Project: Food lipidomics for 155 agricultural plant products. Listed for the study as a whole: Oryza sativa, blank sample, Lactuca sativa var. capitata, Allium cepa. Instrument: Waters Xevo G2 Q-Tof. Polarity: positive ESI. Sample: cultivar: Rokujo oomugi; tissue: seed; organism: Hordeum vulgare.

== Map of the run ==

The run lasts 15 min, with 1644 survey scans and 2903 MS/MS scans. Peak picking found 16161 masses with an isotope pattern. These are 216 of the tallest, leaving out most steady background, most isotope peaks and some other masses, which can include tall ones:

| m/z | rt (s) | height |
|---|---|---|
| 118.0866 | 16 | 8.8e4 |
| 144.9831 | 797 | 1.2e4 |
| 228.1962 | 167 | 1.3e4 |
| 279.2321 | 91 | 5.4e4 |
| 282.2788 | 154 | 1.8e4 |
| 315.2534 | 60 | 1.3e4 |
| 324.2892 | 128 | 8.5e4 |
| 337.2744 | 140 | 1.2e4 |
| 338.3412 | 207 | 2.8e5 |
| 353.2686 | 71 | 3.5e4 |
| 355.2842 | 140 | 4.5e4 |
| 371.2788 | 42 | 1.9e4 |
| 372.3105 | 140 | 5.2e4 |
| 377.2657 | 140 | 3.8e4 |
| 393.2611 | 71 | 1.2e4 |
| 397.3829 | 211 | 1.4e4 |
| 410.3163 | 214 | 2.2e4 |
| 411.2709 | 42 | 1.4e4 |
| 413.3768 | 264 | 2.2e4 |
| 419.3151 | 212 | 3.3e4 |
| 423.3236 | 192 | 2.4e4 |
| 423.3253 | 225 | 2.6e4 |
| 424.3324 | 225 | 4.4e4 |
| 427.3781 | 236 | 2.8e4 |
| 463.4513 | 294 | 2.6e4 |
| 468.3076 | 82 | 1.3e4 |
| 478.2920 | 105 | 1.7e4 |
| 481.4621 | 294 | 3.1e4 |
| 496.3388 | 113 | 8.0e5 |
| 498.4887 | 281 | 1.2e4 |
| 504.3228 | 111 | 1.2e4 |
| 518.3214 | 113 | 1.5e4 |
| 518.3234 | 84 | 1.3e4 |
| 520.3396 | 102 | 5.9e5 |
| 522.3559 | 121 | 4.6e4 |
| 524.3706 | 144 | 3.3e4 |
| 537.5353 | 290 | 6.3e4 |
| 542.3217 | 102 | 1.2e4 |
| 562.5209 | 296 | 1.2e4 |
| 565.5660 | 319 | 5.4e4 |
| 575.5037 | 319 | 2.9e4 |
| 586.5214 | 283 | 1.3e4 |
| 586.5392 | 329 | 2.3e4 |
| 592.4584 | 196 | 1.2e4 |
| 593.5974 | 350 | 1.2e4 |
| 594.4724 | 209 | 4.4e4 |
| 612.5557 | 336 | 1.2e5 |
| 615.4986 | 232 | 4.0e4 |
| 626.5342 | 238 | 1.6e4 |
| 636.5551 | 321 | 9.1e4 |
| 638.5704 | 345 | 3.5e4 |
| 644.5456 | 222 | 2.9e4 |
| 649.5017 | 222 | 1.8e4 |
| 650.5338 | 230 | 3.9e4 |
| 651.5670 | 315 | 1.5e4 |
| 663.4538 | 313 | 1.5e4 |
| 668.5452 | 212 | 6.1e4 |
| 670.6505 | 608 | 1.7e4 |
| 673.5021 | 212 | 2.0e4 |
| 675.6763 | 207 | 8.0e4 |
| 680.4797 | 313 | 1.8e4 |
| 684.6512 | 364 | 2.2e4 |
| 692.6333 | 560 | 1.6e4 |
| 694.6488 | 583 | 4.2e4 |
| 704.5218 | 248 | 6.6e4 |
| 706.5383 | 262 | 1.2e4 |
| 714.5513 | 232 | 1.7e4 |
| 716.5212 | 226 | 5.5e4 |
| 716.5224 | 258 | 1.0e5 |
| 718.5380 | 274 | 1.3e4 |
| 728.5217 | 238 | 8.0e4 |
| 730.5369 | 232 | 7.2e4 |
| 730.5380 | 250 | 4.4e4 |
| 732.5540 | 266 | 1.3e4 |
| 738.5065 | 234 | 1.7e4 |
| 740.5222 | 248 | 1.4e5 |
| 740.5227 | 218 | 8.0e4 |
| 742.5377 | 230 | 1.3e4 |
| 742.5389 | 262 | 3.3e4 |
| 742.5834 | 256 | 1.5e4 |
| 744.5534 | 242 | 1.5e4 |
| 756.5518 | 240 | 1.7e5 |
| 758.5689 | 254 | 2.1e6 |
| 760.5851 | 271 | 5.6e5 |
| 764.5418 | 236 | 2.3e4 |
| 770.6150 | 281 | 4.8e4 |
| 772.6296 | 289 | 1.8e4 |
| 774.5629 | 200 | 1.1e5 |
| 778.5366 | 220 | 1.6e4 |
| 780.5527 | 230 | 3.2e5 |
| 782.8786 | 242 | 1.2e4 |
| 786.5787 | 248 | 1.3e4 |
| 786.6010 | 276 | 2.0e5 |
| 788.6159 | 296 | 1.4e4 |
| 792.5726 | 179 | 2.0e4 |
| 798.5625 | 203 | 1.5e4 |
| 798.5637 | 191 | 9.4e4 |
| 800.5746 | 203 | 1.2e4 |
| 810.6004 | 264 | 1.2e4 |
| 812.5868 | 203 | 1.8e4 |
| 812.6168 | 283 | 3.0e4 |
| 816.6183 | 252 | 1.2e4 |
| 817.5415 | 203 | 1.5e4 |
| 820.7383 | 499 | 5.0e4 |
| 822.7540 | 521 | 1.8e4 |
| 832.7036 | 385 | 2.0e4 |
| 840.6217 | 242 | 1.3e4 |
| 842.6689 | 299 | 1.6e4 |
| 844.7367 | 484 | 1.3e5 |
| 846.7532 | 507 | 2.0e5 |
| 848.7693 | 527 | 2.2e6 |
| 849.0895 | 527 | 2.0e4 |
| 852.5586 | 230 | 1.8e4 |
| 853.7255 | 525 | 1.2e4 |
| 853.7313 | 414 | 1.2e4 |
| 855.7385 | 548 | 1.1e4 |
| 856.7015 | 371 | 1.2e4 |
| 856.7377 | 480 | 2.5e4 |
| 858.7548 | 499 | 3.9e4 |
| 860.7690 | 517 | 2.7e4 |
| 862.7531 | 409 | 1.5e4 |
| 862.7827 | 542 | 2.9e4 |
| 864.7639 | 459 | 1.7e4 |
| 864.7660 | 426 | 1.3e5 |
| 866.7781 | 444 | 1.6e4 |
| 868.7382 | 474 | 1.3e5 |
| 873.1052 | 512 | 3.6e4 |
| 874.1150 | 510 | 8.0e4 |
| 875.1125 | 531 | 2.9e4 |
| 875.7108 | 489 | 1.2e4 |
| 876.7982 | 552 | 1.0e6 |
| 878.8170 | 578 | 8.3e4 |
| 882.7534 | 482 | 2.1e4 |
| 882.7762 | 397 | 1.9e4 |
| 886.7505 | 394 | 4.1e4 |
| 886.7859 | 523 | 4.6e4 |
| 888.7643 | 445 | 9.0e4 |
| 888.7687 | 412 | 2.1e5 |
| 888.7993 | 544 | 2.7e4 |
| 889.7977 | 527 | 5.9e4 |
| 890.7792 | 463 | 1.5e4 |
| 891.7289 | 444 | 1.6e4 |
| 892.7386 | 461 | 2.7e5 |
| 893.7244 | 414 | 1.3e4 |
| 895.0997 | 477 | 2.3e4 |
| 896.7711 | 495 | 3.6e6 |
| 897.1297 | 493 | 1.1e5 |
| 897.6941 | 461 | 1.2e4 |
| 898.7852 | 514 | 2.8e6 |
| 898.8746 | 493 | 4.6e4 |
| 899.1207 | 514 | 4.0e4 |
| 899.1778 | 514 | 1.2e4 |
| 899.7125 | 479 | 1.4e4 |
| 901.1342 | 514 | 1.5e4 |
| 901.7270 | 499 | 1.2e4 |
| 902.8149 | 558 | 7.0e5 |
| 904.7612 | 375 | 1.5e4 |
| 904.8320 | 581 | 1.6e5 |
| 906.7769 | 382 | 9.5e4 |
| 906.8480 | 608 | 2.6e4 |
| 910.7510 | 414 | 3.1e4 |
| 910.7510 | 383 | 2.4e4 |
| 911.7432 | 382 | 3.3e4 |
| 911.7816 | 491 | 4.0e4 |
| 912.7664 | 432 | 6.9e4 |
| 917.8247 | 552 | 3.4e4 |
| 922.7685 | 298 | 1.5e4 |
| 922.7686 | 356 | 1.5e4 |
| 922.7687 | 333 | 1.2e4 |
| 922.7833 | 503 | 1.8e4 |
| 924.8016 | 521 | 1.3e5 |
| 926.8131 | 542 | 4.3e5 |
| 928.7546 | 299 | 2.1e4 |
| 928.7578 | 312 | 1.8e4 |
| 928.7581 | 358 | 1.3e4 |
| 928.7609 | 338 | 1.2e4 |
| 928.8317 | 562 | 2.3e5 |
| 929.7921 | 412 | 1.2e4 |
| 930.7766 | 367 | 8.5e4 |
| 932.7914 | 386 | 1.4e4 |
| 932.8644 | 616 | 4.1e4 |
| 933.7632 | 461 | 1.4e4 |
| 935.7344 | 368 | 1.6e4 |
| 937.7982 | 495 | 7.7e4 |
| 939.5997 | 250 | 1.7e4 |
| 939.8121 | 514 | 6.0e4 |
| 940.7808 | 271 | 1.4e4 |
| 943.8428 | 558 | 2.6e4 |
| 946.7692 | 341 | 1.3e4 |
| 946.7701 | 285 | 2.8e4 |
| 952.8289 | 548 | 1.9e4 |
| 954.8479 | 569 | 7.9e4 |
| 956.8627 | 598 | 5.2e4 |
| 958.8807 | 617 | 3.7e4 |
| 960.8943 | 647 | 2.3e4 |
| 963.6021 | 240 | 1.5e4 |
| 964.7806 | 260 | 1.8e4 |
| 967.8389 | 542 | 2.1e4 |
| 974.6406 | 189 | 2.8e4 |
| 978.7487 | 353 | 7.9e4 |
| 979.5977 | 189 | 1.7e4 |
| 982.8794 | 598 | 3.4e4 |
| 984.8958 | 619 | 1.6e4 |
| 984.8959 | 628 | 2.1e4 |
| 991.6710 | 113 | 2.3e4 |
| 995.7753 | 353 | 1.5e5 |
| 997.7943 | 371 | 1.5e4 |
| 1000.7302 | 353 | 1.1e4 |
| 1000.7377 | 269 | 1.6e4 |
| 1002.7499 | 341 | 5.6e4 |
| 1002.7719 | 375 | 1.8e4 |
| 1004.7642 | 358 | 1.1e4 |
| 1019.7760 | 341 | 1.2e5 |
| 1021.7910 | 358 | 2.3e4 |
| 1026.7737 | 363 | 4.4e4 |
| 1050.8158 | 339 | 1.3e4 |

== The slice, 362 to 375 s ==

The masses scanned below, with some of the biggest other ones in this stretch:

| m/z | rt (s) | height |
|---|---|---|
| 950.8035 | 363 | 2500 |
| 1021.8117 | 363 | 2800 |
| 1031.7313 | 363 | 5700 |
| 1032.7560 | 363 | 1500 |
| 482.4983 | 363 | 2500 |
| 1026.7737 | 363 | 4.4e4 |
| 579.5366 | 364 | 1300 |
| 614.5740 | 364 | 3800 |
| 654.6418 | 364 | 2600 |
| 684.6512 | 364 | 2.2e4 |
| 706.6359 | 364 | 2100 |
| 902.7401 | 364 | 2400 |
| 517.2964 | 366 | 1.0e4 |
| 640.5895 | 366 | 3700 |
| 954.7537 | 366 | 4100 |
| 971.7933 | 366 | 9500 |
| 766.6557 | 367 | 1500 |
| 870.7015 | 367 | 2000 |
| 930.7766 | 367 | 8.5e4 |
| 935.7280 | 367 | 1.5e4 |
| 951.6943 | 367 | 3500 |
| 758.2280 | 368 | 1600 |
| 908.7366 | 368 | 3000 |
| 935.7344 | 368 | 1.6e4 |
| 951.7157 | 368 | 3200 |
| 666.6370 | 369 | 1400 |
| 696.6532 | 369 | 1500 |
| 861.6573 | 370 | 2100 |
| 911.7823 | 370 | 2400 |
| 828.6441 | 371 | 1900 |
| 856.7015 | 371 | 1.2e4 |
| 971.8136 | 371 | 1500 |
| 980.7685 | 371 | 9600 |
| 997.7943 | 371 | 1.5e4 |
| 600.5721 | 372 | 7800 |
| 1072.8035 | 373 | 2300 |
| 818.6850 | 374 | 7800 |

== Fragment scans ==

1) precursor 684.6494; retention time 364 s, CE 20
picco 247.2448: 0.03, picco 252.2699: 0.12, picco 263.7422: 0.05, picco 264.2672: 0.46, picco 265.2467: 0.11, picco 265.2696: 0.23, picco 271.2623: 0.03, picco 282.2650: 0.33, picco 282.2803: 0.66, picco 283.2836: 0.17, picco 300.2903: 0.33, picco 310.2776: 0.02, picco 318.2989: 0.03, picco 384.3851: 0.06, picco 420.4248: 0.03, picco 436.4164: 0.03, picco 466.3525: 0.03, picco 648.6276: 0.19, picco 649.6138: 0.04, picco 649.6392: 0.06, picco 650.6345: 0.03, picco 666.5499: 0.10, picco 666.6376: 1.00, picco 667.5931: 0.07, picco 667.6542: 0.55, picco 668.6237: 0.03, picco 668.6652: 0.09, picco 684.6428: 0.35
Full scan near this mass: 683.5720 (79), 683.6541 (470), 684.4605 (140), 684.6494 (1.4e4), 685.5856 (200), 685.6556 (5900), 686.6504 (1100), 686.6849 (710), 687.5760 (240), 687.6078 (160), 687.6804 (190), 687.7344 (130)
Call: Ion C42H86NO5+, likely [M+H]+ of C42H85NO5; structure open. A better scan would help confirm this.
Peak formulas, by exact mass:
- 252.2699 = C17H34N+
- 264.2672 = C18H34N+
- 282.2803 = C18H36NO+
- 300.2903 = C18H38NO2+
- 384.3851 = C24H50NO2+
- 648.6276 = C42H82NO3+ (loss of 2 H2O)
- 649.6138 = C42H81O4+ (loss of H2O + NH3)
- 666.6376 = C42H84NO4+ (loss of H2O)
- 684.6428 = C42H86NO5+ (precursor)

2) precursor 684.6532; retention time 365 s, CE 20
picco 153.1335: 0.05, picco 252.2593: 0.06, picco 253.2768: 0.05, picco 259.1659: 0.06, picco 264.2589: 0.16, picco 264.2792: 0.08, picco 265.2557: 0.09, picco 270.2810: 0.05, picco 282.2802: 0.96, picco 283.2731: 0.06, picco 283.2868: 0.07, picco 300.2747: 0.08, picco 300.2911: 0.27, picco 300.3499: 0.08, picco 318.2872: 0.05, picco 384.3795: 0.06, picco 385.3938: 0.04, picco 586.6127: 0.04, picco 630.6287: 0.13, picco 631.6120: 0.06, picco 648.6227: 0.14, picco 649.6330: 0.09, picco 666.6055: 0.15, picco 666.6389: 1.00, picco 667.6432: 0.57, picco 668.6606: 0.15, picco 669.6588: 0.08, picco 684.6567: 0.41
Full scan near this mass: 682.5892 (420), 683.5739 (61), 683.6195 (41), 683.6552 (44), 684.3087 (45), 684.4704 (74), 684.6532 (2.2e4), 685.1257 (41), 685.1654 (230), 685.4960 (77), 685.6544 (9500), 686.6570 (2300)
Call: Likely the lipid Cer 42:0;O4 (C42H85NO5, [M+H]+).
Peak formulas, by exact mass:
- 270.2810 = C17H36NO+
- 282.2802 = C18H36NO+
- 300.2911 = C18H38NO2+
- 666.6389 = C42H84NO4+ (loss of H2O)
- 684.6567 = C42H86NO5+ (precursor)

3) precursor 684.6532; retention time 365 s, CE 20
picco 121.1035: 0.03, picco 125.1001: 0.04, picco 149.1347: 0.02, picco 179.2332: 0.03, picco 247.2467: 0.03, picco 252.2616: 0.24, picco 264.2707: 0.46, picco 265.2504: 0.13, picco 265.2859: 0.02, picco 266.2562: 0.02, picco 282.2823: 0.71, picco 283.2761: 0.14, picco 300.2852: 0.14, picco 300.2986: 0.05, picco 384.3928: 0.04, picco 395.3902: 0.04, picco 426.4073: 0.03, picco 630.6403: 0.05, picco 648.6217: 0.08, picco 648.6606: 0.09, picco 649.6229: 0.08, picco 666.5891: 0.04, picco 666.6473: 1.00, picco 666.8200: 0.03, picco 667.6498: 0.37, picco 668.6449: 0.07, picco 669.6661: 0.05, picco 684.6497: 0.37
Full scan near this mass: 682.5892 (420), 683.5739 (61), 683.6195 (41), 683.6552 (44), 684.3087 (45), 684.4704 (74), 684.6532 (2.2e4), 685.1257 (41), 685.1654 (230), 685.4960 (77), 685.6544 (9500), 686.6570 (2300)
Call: Ion formula C42H86NO5+; adduct and structure open. A better scan would help confirm this.

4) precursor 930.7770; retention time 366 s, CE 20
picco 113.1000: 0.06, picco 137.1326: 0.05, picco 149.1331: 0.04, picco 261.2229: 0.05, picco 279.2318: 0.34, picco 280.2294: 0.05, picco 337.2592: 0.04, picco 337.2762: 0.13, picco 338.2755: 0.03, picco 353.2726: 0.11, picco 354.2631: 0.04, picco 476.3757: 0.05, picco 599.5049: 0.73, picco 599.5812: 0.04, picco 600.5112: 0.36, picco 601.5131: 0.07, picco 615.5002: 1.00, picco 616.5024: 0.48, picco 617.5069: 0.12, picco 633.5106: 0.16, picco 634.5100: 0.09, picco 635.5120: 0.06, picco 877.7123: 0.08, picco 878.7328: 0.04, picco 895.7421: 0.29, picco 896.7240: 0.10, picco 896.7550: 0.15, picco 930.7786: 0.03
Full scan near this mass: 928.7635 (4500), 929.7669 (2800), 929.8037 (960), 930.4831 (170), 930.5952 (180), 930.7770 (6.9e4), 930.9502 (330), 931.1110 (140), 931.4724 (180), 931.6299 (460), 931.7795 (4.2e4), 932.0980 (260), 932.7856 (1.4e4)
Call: Ion C57H104NO8+, likely [M+NH4]+ of C57H100O8; structure open. Class: Glycerolipids.
Peak formulas, by exact mass:
- 137.1326 = C10H17+
- 261.2229 = C18H29O+
- 279.2318 = C18H31O2+
- 280.2294 = C17H30NO2+
- 476.3757 = C29H50NO4+
- 599.5049 = C39H67O4+
- 615.5002 = C39H67O5+
- 633.5106 = C39H69O6+
- 895.7421 = C57H99O7+ (loss of H2O + NH3)
- 930.7786 = C57H104NO8+ (precursor)

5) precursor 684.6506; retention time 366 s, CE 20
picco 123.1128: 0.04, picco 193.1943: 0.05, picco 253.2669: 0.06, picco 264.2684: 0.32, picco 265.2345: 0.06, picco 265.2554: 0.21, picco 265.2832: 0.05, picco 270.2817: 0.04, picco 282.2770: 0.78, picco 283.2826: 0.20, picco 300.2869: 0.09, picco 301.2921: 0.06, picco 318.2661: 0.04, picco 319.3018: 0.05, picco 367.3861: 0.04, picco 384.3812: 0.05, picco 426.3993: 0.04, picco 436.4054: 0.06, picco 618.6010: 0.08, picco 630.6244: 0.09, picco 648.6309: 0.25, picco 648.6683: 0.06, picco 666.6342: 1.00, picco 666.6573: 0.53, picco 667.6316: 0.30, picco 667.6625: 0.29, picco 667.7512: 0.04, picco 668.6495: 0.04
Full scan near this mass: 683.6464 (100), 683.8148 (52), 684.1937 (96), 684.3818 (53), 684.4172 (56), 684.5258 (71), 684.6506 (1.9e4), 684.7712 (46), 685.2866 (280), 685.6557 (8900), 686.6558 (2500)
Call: Likely the lipid Cer 42:0;O4 (C42H85NO5, [M+H]+).
Peak formulas, by exact mass:
- 193.1943 = C14H25+
- 264.2684 = C18H34N+
- 282.2770 = C18H36NO+
- 318.2661 = C17H36NO4+
- 319.3018 = C22H39O+
- 384.3812 = C24H50NO2+
- 648.6309 = C42H82NO3+ (loss of 2 H2O)
- 666.6342 = C42H84NO4+ (loss of H2O)

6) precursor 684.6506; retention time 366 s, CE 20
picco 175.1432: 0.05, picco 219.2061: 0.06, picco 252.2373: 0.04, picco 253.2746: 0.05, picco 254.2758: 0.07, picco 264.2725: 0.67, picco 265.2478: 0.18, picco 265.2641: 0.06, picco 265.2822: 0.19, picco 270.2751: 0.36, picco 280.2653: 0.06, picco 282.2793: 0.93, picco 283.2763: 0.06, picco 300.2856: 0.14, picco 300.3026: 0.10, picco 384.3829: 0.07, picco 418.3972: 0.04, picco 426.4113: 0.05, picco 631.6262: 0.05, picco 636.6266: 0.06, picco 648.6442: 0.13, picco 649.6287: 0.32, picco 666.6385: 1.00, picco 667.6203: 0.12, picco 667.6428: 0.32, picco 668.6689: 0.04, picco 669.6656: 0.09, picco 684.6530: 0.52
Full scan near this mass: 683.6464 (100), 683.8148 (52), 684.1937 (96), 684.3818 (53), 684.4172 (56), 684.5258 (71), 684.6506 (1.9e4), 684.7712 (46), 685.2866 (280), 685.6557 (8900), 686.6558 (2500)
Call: Likely the lipid Cer 42:0;O4 (C42H85NO5, [M+H]+).

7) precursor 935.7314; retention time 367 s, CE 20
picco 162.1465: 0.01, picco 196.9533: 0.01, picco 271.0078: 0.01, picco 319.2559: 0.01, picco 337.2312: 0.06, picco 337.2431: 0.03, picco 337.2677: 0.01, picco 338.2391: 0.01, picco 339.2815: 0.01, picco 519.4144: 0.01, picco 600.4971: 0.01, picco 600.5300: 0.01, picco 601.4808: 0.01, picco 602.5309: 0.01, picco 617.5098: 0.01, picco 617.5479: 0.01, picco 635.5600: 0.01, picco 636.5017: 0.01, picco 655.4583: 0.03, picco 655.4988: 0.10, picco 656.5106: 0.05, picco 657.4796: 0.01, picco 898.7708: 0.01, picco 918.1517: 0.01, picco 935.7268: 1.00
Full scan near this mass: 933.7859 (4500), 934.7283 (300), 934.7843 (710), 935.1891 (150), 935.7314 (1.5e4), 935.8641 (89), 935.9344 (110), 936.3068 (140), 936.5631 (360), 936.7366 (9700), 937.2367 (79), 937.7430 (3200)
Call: Elutes with scan 4, and the two masses fit one molecule, C57H100O8, as [M+NH4]+ there and [M+Na]+ here. The ion is then C57H100NaO8+.
Peak formulas, by exact mass:
- 519.4144 = C34H56NaO2+
- 655.4988 = C41H67O6+
- 935.7268 = C57H100NaO8+ (precursor)

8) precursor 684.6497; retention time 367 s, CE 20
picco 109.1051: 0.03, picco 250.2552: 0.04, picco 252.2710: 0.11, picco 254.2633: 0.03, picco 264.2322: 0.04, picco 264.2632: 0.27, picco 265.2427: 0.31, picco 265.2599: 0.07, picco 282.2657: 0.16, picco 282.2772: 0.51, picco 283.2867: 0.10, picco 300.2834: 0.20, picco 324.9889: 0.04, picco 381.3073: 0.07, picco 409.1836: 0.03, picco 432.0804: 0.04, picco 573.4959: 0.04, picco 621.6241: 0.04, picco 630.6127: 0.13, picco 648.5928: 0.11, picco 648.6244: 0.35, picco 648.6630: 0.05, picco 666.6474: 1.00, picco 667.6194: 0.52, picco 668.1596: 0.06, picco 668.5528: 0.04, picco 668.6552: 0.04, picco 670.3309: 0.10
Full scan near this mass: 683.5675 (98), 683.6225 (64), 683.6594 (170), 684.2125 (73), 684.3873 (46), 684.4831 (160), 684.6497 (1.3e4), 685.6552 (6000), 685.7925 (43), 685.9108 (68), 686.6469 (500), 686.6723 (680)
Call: Best ion formula, uncertain: C42H86NO5+.

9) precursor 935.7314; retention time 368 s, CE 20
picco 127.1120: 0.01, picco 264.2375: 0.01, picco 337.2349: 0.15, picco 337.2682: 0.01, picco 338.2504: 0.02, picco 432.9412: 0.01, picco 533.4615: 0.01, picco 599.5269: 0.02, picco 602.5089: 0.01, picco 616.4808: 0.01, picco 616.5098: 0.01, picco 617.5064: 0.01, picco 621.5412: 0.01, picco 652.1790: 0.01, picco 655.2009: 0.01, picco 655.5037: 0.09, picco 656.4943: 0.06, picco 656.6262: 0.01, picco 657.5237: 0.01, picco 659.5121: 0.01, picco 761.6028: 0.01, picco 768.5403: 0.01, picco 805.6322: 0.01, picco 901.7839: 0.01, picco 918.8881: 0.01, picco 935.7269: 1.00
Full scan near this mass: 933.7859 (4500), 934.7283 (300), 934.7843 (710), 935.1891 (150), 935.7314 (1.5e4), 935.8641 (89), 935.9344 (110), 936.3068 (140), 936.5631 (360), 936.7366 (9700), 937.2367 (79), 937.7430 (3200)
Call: Appears at about the same time as scan 4, and together they fit one molecule, C57H100O8, as [M+NH4]+ there and [M+Na]+ here. So this ion is probably C57H100NaO8+.
Peak formulas, by exact mass:
- 599.5269 = C36H71O6+
- 617.5064 = C37H70NaO5+
- 805.6322 = C50H86NaO6+
- 935.7269 = C57H100NaO8+ (precursor)

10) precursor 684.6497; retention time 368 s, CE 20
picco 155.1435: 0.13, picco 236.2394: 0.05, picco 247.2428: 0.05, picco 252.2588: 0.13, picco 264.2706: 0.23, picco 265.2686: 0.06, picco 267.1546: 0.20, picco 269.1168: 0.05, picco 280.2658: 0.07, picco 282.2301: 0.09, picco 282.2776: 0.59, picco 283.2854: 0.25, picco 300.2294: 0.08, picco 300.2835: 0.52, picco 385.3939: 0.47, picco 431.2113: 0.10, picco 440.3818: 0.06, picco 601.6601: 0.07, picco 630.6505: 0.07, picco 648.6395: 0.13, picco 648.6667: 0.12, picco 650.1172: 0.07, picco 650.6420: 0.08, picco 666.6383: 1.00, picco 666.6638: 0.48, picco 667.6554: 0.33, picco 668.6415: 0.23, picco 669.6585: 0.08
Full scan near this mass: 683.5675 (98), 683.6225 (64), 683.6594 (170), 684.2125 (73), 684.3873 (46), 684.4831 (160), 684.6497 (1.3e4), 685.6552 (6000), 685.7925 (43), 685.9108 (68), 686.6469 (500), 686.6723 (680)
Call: Likely the lipid Cer 42:0;O4 (C42H85NO5, [M+H]+).
Peak formulas, by exact mass:
- 155.1435 = C10H19O+
- 247.2428 = C18H31+
- 264.2706 = C18H34N+
- 280.2658 = C18H34NO+
- 282.2776 = C18H36NO+
- 666.6383 = C42H84NO4+ (loss of H2O)

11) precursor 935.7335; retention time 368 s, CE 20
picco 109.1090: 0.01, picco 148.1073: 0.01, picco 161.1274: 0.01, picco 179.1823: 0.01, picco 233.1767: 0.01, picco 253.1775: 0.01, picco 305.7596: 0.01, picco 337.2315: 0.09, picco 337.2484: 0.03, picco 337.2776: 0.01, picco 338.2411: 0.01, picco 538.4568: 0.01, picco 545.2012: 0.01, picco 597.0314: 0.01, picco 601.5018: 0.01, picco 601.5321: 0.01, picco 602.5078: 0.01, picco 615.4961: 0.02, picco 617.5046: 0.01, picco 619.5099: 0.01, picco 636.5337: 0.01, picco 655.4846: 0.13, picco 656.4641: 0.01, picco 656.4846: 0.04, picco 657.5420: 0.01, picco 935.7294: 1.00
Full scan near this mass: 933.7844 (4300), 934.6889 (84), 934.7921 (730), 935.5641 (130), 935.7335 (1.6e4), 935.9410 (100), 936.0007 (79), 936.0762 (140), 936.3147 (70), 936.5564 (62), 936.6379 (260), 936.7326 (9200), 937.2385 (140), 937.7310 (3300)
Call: Comes out with scan 4, and the two masses fit one molecule, C57H100O8, as [M+NH4]+ there and [M+Na]+ here. That would make the ion C57H100NaO8+.

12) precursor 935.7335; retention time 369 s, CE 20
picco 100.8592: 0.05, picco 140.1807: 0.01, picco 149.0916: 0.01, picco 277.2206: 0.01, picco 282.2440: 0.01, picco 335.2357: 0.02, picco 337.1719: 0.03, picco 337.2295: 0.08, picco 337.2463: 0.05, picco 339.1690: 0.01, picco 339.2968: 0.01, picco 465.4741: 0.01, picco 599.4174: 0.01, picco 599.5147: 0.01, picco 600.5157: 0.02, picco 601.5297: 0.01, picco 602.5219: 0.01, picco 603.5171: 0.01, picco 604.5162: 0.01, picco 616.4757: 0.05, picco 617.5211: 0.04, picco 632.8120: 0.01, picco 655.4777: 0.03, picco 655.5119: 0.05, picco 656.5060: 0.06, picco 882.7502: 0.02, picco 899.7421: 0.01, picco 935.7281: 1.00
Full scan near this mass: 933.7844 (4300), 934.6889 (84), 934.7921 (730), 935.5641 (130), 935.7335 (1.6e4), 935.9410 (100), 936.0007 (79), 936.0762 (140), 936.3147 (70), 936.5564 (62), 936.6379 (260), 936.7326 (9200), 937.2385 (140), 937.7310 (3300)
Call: Appears at about the same time as scan 4, and together they fit one molecule, C57H100O8, as [M+NH4]+ there and [M+Na]+ here. So this ion is probably C57H100NaO8+.

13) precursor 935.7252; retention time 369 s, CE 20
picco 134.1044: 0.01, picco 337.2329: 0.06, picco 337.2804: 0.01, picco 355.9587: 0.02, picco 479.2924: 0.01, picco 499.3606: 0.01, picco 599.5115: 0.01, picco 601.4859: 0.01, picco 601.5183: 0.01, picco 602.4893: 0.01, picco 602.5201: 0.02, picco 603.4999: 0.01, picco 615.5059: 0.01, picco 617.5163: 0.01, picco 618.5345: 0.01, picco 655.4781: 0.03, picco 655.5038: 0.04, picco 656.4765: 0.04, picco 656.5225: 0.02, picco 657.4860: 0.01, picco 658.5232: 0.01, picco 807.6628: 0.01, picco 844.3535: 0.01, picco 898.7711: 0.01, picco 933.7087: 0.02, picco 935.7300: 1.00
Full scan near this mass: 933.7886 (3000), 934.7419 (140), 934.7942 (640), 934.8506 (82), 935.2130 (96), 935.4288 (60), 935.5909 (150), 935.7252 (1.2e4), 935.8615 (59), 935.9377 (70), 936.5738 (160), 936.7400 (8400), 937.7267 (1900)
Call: Appears at about the same time as scan 4, and together they fit one molecule, C57H100O8, as [M+NH4]+ there and [M+Na]+ here. The ion is then C57H100NaO8+.

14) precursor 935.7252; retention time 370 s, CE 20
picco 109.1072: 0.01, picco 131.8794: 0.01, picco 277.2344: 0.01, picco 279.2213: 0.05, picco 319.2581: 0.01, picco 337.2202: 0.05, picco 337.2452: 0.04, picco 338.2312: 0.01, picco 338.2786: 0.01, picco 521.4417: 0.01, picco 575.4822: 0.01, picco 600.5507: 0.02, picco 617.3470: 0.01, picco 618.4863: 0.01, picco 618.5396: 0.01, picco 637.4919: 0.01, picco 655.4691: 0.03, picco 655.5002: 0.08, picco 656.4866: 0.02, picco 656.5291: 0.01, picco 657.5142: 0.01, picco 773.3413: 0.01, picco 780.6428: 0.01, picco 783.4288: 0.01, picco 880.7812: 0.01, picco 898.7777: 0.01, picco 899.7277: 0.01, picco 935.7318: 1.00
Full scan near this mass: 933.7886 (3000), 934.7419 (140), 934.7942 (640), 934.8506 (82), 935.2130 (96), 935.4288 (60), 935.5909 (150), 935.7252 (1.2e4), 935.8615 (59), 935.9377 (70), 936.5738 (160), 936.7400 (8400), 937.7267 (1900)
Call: Appears at about the same time as scan 4, and the two masses fit one molecule, C57H100O8, as [M+NH4]+ there and [M+Na]+ here. That would make the ion C57H100NaO8+.

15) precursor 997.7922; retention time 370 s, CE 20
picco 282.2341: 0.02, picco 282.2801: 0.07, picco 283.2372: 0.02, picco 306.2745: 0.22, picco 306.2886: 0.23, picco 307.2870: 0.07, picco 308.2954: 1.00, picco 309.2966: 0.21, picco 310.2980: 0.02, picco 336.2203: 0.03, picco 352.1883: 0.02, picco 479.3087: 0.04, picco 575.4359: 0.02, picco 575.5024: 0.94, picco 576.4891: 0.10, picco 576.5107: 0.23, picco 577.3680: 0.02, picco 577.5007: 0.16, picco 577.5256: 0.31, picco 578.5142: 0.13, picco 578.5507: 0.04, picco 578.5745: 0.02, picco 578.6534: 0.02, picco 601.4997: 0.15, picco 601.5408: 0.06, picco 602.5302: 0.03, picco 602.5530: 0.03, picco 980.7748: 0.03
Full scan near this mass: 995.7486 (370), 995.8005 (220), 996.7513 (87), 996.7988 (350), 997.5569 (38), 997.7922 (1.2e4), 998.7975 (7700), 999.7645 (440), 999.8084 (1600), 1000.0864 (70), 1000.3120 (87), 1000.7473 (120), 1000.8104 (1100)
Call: Best ion formula, uncertain: C57H108N2O9P+. The selected precursor is its M+2 isotope peak.

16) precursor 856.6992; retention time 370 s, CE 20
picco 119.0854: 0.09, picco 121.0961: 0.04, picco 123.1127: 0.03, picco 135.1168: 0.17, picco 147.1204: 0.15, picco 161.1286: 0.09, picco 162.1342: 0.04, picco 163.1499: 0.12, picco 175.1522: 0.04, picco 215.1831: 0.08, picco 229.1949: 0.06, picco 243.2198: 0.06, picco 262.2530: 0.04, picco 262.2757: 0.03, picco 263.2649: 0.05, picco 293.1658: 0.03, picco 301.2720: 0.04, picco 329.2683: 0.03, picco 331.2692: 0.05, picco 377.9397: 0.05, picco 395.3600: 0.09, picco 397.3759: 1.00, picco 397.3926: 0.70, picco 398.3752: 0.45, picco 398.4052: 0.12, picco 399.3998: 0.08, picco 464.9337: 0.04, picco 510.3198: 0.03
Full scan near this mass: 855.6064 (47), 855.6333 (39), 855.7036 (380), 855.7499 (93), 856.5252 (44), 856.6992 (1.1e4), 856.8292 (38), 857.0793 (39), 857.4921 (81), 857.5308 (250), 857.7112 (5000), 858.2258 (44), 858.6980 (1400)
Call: Best ion formula, uncertain: C53H94NO7+. Some main peaks are unassigned, so the spectrum may be mixed.

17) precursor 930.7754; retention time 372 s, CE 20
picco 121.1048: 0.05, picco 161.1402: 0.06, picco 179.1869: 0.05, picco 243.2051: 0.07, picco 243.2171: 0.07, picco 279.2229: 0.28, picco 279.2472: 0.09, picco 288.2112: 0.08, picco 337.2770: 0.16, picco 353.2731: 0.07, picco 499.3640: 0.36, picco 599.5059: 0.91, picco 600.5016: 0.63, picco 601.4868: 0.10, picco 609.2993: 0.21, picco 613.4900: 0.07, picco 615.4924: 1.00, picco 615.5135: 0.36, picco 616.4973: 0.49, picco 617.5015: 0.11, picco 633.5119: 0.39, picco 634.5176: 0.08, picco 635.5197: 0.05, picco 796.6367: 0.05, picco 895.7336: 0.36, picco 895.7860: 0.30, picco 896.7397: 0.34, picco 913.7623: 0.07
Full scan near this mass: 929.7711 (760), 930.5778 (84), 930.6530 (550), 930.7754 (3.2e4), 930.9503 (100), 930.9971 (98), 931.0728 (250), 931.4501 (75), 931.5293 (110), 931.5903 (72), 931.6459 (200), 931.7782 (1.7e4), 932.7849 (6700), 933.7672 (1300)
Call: Ion formula C57H104NO8+; adduct and structure open.
Peak formulas, by exact mass:
- 499.3640 = C28H51O7+
- 599.5059 = C39H67O4+
- 600.5016 = C38H66NO4+
- 601.4868 = C38H65O5+
- 633.5119 = C39H69O6+
- 635.5197 = C39H71O6+
- 895.7336 = C57H99O7+ (loss of H2O + NH3)
- 896.7397 = C56H98NO7+

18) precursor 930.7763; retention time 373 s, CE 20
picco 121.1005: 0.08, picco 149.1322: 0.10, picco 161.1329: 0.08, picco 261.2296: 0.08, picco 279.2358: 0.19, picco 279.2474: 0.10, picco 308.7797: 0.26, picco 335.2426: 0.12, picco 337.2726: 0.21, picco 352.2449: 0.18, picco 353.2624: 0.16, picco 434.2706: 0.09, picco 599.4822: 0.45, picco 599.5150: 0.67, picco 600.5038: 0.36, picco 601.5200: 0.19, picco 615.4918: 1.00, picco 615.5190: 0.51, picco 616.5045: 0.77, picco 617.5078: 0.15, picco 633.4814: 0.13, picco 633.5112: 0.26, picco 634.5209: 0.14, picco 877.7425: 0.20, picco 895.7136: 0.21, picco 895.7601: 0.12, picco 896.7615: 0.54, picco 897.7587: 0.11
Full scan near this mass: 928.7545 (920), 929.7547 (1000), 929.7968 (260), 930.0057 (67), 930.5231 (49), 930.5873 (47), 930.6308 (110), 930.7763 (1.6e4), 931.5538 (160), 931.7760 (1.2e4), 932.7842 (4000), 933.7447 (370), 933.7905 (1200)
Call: Best ion formula, uncertain: C57H104NO8+.
Peak formulas, by exact mass:
- 121.1005 = C9H13+
- 149.1322 = C11H17+
- 161.1329 = C12H17+
- 335.2426 = C17H35O6+
- 337.2726 = C21H37O3+
- 434.2706 = C28H36NO3+
- 600.5038 = C38H66NO4+
- 615.5190 = C36H71O7+
- 633.5112 = C39H69O6+
- 634.5209 = C35H72NO8+
- 877.7425 = C54H101O8+ (loss of C3H3N)

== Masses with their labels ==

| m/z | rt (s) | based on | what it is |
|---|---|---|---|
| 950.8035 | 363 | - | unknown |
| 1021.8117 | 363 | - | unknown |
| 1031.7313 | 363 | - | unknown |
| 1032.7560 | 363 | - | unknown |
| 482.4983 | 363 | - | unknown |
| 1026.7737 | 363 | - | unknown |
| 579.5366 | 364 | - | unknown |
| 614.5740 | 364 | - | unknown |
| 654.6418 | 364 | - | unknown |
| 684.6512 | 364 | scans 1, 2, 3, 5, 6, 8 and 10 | likely Cer 42:0;O4, C42H85NO5 [M+H]+ |
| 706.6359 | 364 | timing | probably [M+Na]+ of the molecule that gives 684.6512 (likely Cer 42:0;O4) |
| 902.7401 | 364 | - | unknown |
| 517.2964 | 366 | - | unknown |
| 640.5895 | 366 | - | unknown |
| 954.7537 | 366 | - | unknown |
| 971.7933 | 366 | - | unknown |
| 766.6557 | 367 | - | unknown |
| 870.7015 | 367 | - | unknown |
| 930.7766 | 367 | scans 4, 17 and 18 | probably C57H100O8 [M+NH4]+ |
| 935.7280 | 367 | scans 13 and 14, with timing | probably [M+Na]+ of the molecule that gives 930.7766 (C57H100O8) |
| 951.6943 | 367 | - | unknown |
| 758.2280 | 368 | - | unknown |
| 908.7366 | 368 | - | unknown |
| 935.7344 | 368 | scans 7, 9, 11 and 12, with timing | probably [M+Na]+ of the molecule that gives 930.7766 (C57H100O8) |
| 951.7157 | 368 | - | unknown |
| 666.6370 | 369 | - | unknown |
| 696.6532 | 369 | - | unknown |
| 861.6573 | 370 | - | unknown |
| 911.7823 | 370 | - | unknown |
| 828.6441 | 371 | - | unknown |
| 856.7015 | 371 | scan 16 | tentatively C53H94NO7+ (the spectrum may be mixed) |
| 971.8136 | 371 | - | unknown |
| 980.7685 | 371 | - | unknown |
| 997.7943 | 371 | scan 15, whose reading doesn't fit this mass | unknown |
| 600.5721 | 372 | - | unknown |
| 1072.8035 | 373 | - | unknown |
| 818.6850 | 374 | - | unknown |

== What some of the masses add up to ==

- At 364 s, 2 masses probably come from one molecule, likely Cer 42:0;O4 (C42H85NO5): 684.6512 [M+H]+ and 706.6359 [M+Na]+.
- At 367 s, 3 masses probably come from one molecule, C57H100O8: 930.7766 [M+NH4]+, 935.7280 [M+Na]+ and 935.7344 [M+Na]+.